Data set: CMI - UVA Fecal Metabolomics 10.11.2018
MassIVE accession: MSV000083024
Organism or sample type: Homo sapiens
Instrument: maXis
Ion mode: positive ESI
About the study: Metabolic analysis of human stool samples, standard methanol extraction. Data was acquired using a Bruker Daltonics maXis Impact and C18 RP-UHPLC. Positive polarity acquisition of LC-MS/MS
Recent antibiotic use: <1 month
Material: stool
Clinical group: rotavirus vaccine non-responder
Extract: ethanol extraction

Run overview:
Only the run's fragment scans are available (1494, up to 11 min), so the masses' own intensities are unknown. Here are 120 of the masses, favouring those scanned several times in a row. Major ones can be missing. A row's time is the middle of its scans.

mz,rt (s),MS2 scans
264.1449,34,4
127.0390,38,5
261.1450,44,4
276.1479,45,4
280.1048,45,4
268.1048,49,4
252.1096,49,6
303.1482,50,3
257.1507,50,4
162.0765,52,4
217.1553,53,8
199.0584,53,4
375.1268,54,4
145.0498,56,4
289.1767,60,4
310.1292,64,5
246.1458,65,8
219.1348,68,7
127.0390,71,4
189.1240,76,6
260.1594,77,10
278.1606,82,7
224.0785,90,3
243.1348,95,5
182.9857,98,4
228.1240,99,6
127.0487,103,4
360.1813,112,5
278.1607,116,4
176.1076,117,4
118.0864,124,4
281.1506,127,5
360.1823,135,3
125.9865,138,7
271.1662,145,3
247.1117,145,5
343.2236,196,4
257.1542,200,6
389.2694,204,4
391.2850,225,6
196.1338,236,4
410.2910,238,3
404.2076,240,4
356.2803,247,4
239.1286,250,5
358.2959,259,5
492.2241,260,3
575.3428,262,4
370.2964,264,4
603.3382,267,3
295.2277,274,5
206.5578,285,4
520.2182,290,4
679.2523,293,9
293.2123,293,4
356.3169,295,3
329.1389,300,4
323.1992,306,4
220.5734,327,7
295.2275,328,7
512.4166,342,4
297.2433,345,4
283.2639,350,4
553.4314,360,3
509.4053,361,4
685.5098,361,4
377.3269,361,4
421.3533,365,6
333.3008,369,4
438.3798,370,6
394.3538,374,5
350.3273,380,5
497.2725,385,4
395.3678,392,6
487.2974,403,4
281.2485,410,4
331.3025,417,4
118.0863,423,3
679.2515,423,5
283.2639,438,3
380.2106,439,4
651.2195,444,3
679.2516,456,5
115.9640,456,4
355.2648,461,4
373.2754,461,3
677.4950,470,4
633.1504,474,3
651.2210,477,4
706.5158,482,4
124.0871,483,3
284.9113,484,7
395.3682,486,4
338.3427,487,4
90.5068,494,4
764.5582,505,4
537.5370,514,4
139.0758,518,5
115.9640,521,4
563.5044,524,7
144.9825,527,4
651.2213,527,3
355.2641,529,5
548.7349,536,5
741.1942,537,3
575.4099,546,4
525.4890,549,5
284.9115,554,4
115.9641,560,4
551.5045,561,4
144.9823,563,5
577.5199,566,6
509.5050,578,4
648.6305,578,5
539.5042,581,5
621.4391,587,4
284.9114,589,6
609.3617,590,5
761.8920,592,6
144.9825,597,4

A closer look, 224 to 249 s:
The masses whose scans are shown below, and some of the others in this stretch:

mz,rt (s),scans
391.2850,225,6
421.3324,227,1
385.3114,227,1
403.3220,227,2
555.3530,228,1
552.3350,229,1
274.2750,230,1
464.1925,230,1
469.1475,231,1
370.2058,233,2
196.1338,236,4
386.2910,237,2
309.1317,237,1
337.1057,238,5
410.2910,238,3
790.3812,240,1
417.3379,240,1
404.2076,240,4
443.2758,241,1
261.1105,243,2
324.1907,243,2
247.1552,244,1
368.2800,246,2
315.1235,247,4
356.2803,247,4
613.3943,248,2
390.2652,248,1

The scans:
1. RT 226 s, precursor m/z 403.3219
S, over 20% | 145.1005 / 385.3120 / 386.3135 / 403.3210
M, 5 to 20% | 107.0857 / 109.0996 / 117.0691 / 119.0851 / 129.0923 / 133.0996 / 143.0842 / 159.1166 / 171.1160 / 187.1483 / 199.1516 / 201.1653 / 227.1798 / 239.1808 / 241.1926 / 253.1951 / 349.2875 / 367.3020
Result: Composition C26H43O3+; not identified further. This scan alone may not settle the call.

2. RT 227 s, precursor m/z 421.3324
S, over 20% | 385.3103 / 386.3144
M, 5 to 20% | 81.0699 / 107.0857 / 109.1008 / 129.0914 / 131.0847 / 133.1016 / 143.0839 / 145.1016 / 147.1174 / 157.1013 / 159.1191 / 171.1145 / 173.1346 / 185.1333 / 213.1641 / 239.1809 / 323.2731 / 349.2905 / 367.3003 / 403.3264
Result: Composition C26H45O4+; not identified further. Class: Steroids and steroid derivatives.
Fragment ions: m/z 81.0699 C6H9+; m/z 107.0857 C8H11+; m/z 109.1008 C8H13+; m/z 129.0914 C7H13O2+; m/z 131.0847 C10H11+; m/z 133.1016 C10H13+; m/z 145.1016 C11H13+; m/z 147.1174 C11H15+; m/z 157.1013 C12H13+; m/z 185.1333 C14H17+; m/z 213.1641 C16H21+; m/z 323.2731 C24H35+; m/z 367.3003 C26H39O+ (3 H2O lost); m/z 385.3103 C26H41O2+ (2 H2O lost)

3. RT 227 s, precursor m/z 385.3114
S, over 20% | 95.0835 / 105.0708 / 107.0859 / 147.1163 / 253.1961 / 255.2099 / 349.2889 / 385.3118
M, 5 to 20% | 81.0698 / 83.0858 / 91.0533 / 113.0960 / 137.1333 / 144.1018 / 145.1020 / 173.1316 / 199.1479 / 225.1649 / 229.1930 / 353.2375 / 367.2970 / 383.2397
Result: Composition C26H41O2+; not identified further.

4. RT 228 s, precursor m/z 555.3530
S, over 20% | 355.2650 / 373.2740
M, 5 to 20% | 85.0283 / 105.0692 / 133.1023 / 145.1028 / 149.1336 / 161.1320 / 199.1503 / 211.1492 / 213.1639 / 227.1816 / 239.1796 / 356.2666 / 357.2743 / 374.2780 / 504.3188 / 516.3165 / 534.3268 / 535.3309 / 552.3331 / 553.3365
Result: Best ion formula, uncertain: C30H51O9+. Much of the strong signal is not assigned to this ion.

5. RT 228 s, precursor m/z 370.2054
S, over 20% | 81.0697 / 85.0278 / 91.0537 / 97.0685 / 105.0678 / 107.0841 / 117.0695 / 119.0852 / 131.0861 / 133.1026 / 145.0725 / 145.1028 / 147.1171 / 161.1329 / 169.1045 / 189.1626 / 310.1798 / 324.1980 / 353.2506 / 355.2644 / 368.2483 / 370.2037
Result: Best ion formula, uncertain: C19H32NO4S+.
Fragment ions: m/z 81.0697 C6H9+; m/z 85.0278 C4H5O2+; m/z 91.0537 C7H7+; m/z 117.0695 C9H9+; m/z 119.0852 C9H11+; m/z 131.0861 C10H11+; m/z 147.1171 C11H15+; m/z 161.1329 C12H17+; m/z 169.1045 C10H17S+; m/z 189.1626 C14H21+; m/z 324.1980 C18H30NO2S+ (CH2O2 lost); m/z 370.2037 C19H32NO4S+ (precursor)

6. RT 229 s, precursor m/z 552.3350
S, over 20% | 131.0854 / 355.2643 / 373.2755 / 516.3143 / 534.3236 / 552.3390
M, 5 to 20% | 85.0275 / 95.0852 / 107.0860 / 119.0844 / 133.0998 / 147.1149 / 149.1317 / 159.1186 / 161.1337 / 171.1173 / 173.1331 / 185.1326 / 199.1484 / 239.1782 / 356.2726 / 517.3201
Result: Best ion formula, uncertain: C30H50NO6S+. This scan alone may not settle the call.
Fragment ions: m/z 85.0275 C4H5O2+; m/z 95.0852 C7H11+; m/z 107.0860 C8H11+; m/z 131.0854 C10H11+; m/z 149.1317 C11H17+; m/z 171.1173 C13H15+; m/z 173.1331 C13H17+; m/z 185.1326 C14H17+; m/z 199.1484 C15H19+; m/z 239.1782 C18H23+; m/z 355.2643 C24H35O2+; m/z 373.2755 C21H41O3S+; m/z 516.3143 C30H46NO4S+ (2 H2O lost); m/z 534.3236 C30H48NO5S+ (H2O lost); m/z 552.3390 C30H50NO6S+ (precursor)

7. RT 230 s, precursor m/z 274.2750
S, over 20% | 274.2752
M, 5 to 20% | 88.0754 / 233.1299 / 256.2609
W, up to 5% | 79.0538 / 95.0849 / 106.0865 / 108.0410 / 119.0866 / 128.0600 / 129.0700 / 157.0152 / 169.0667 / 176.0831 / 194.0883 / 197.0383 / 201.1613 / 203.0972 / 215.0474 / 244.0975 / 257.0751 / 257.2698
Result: Composition C16H36NO2+; not identified further.

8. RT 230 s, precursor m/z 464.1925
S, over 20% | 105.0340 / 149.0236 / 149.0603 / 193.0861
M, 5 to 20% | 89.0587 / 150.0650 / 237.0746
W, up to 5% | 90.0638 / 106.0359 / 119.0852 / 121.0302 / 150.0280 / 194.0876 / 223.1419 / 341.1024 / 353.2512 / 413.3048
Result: Ion C23H30NO9+, likely [M+NH4]+ of C23H26O9; structure open. Class: Benzene and substituted derivatives.
Ranked candidates for C23H26O9 [M+NH4]+: 0.23 O=C(OCCOCCOC(=O)c1ccccc1C(=O)OCCOCCO)c1ccccc1 (in silico); 0.77 not listed
Fragment ions: m/z 89.0587 C4H9O2+; m/z 105.0340 C7H5O+; m/z 149.0236 C8H5O3+; m/z 149.0603 C9H9O2+; m/z 193.0861 C11H13O3+; m/z 237.0746 C12H13O5+

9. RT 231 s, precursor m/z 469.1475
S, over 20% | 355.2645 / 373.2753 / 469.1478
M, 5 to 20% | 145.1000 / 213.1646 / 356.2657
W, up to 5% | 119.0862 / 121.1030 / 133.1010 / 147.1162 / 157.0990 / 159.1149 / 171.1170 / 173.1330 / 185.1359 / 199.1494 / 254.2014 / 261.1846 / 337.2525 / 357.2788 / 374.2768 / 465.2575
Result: Comes out with scan 8, and the two masses fit one molecule, C23H26O9, as [M+NH4]+ there and [M+Na]+ here. That would make the ion C23H26NaO9+.

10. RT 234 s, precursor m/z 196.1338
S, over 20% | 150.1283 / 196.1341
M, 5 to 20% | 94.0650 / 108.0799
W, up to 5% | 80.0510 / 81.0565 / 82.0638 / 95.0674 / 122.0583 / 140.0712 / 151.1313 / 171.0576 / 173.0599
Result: Composition C11H18NO2+; not identified further.
Fragment ions: m/z 94.0650 C6H8N+; m/z 108.0799 C7H10N+ (C4H8O2 lost); m/z 140.0712 C7H10NO2+ (C4H8 lost); m/z 150.1283 C10H16N+ (CH2O2 lost); m/z 196.1341 C11H18NO2+ (precursor)

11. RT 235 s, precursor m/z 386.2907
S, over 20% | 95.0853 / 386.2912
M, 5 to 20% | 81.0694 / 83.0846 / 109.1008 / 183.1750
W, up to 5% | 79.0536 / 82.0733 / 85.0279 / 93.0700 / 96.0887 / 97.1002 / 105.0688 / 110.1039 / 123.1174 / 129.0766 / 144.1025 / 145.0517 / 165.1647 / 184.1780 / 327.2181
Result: Ion C21H40NO5+, likely [M+H]+ of C21H39NO5; structure open.
Fragment ions: m/z 79.0536 C6H7+; m/z 81.0694 C6H9+; m/z 83.0846 C6H11+; m/z 85.0279 C4H5O2+; m/z 95.0853 C7H11+; m/z 97.1002 C7H13+; m/z 109.1008 C8H13+; m/z 123.1174 C9H15+; m/z 144.1025 C7H14NO2+; m/z 183.1750 C12H23O+; m/z 386.2912 C21H40NO5+ (precursor)

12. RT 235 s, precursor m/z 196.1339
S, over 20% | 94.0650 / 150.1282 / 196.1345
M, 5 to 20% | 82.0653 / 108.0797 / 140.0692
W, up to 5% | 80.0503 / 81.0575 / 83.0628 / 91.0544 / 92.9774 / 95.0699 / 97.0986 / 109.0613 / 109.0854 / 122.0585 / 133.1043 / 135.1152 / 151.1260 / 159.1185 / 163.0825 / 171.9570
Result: Best ion formula, uncertain: C11H18NO2+. This scan alone may not settle the call.
Fragment ions: m/z 80.0503 C5H6N+; m/z 82.0653 C5H8N+; m/z 94.0650 C6H8N+; m/z 150.1282 C10H16N+ (CH2O2 lost); m/z 196.1345 C11H18NO2+ (precursor)

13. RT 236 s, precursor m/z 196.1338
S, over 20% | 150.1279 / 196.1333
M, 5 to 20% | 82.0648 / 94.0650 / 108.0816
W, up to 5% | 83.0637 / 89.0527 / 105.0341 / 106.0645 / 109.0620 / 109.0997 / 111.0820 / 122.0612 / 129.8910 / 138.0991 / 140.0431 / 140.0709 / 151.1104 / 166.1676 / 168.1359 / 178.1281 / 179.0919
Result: Best ion formula, uncertain: C11H18NO2+. This scan alone may not settle the call.
Fragment ions: m/z 82.0648 C5H8N+; m/z 94.0650 C6H8N+; m/z 105.0341 C7H5O+; m/z 106.0645 C7H8N+ (C4H10O2 lost); m/z 108.0816 C7H10N+ (C4H8O2 lost); m/z 140.0709 C7H10NO2+ (C4H8 lost); m/z 150.1279 C10H16N+ (CH2O2 lost); m/z 196.1333 C11H18NO2+ (precursor)

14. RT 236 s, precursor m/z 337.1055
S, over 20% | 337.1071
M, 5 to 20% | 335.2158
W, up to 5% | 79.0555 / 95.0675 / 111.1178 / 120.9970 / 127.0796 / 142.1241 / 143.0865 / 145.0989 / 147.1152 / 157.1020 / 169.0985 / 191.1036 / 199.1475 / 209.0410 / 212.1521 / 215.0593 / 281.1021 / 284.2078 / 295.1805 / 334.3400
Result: Formula: undetermined. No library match.

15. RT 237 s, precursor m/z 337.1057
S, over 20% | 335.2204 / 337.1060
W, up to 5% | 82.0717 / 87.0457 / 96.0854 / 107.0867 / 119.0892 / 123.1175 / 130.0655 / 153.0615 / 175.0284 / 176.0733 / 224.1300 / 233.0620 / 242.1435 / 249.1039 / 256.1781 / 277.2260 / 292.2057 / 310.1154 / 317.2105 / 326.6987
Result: Best ion formula, uncertain: C18H18NaO5+. This ion alone may not settle the call.

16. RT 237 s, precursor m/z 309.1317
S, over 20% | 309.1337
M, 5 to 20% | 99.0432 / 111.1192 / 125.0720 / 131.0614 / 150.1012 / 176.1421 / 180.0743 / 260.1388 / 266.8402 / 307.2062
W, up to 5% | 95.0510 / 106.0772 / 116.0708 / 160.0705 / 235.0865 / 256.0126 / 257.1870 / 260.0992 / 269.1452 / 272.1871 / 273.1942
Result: Low-mass fragments fit 116.0708 C5H10NO2+. Formula: undetermined. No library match.

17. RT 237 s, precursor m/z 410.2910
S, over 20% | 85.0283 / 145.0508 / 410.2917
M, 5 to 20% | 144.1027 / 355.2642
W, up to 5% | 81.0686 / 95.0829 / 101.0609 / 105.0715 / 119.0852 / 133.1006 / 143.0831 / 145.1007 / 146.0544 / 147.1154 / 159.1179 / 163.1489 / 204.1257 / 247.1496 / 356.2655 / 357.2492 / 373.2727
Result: acylcarnitine; CAR 16:3;O; C23H39NO5; [M+H]+. The places of the oxygens and of any double bond are not determined.
Fragment ions: m/z 85.0283 C4H5O2+; m/z 119.0852 C9H11+; m/z 133.1006 C10H13+; m/z 144.1027 C7H14NO2+; m/z 410.2917 C23H40NO5+ (precursor)

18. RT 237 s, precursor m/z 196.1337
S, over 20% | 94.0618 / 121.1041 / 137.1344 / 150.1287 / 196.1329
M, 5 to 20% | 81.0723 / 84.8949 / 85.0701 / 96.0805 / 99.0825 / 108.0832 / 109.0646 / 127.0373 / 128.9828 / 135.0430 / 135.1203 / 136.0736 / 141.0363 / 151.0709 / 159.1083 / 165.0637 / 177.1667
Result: Composition C11H18NO2+; not identified further. Much of the strong signal is not assigned to this ion.

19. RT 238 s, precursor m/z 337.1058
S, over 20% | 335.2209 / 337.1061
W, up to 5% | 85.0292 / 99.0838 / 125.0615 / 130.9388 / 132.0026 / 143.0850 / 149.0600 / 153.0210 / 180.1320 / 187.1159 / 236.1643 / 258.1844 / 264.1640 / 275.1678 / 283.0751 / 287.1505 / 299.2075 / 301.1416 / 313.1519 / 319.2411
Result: Best ion formula, uncertain: C18H18NaO5+. This ion alone may not settle the call.

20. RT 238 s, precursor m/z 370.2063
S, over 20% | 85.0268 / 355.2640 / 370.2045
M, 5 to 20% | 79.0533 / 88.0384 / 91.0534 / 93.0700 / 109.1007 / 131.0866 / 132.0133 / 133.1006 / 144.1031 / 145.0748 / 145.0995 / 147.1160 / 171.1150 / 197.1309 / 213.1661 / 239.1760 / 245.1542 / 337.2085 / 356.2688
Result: Best ion formula, uncertain: C19H32NO4S+. This scan alone may not settle the call. Much of the strong signal is not assigned to this ion.

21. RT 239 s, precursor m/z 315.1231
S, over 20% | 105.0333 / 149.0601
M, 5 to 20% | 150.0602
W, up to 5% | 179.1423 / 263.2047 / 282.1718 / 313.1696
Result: Tentatively Diethylene glycol dibenzoate, O=C(OCCOCCOC(=O)c1ccccc1)c1ccccc1 or a related isomer (C18H18O5, [M+H]+). This scan alone may not settle the call.
Ranked candidates for C18H18O5 [M+H]+: 0.40 Diethylene glycol dibenzoate, O=C(OCCOCCOC(=O)c1ccccc1)c1ccccc1; 0.60 not listed
Fragment ions: m/z 105.0333 C7H5O+; m/z 149.0601 C9H9O2+

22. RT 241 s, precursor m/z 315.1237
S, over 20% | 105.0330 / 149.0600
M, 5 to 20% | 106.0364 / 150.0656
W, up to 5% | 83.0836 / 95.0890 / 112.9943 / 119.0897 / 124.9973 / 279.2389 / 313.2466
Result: Tentatively Diethylene glycol dibenzoate, O=C(OCCOCCOC(=O)c1ccccc1)c1ccccc1 or a related isomer (C18H18O5, [M+H]+). This scan alone may not settle the call.
Ranked candidates for C18H18O5 [M+H]+: 0.40 Diethylene glycol dibenzoate, O=C(OCCOCCOC(=O)c1ccccc1)c1ccccc1; 0.60 not listed
Fragment ions: m/z 105.0330 C7H5O+; m/z 149.0600 C9H9O2+

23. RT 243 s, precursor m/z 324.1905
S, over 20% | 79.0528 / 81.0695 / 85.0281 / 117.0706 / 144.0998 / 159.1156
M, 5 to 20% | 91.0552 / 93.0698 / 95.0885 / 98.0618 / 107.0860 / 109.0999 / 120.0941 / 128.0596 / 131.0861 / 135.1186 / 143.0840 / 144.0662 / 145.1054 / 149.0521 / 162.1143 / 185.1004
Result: Low-mass fragments fit 131.0861 C10H11+, 107.0860 C8H11+, 93.0698 C7H9+, 85.0281 C4H5O2+, 81.0695 C6H9+. Formula: undetermined. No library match.

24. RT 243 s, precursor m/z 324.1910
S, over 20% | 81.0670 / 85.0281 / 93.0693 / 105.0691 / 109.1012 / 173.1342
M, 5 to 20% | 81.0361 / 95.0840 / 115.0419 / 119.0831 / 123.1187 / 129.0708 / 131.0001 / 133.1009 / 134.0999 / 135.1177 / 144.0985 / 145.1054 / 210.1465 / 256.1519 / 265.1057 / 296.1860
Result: Low-mass fragments fit 133.1009 C10H13+, 109.1012 C8H13+, 105.0691 C8H9+, 93.0693 C7H9+, 85.0281 C4H5O2+. Formula: undetermined. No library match.

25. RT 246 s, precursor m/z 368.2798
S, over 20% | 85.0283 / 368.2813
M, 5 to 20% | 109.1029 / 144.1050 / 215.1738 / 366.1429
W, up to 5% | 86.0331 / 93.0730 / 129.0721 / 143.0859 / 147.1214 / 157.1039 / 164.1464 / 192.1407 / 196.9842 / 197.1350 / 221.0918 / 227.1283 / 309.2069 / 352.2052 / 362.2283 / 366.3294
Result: Composition C21H38NO4+; not identified further.
Fragment ions: m/z 85.0283 C4H5O2+; m/z 143.0859 C11H11+; m/z 227.1283 C12H19O4+; m/z 309.2069 C18H29O4+ (C3H9N lost); m/z 368.2813 C21H38NO4+ (precursor)

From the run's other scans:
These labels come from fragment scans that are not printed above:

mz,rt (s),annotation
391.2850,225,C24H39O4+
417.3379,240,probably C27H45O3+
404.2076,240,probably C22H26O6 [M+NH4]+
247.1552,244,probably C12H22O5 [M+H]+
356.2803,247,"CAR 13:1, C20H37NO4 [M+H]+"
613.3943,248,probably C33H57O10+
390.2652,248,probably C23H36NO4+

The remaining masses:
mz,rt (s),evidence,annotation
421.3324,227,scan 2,C26H45O4+
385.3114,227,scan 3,probably C26H41O2+
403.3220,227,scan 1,probably C26H43O3+
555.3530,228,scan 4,tentatively C30H51O9+ (the spectrum may be mixed)
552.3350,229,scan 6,tentatively C30H50NO6S+
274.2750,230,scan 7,probably C16H36NO2+
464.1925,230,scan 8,probably C23H26O9 [M+NH4]+
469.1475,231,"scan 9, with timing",probably [M+Na]+ of the molecule that gives 464.1925 (C23H26O9)
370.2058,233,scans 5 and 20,tentatively C19H32NO4S+
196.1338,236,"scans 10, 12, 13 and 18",C11H18NO2+
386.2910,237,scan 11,probably C21H39NO5 [M+H]+
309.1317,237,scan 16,unknown
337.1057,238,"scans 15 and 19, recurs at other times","tentatively C18H18NaO5+ (perhaps background, or a peak's tail)"
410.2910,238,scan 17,"CAR 16:3;O, C23H39NO5 [M+H]+"
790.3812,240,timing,probably [2M+NH4]+ of the molecule that gives 404.2076 (C22H26O6)
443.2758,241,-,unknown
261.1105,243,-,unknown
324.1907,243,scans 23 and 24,unknown
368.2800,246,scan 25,C21H38NO4+
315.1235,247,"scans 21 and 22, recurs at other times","tentatively Diethylene glycol dibenzoate or an isomer, C18H18O5 [M+H]+, usually a lab contaminant (perhaps background, or a peak's tail)"

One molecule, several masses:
- At 230 s, 2 masses probably come from one molecule, C23H26O9: 464.1925 [M+NH4]+ and 469.1475 [M+Na]+.
- At 240 s, 2 masses probably come from one molecule, C22H26O6: 404.2076 [M+NH4]+ and 790.3812 [2M+NH4]+.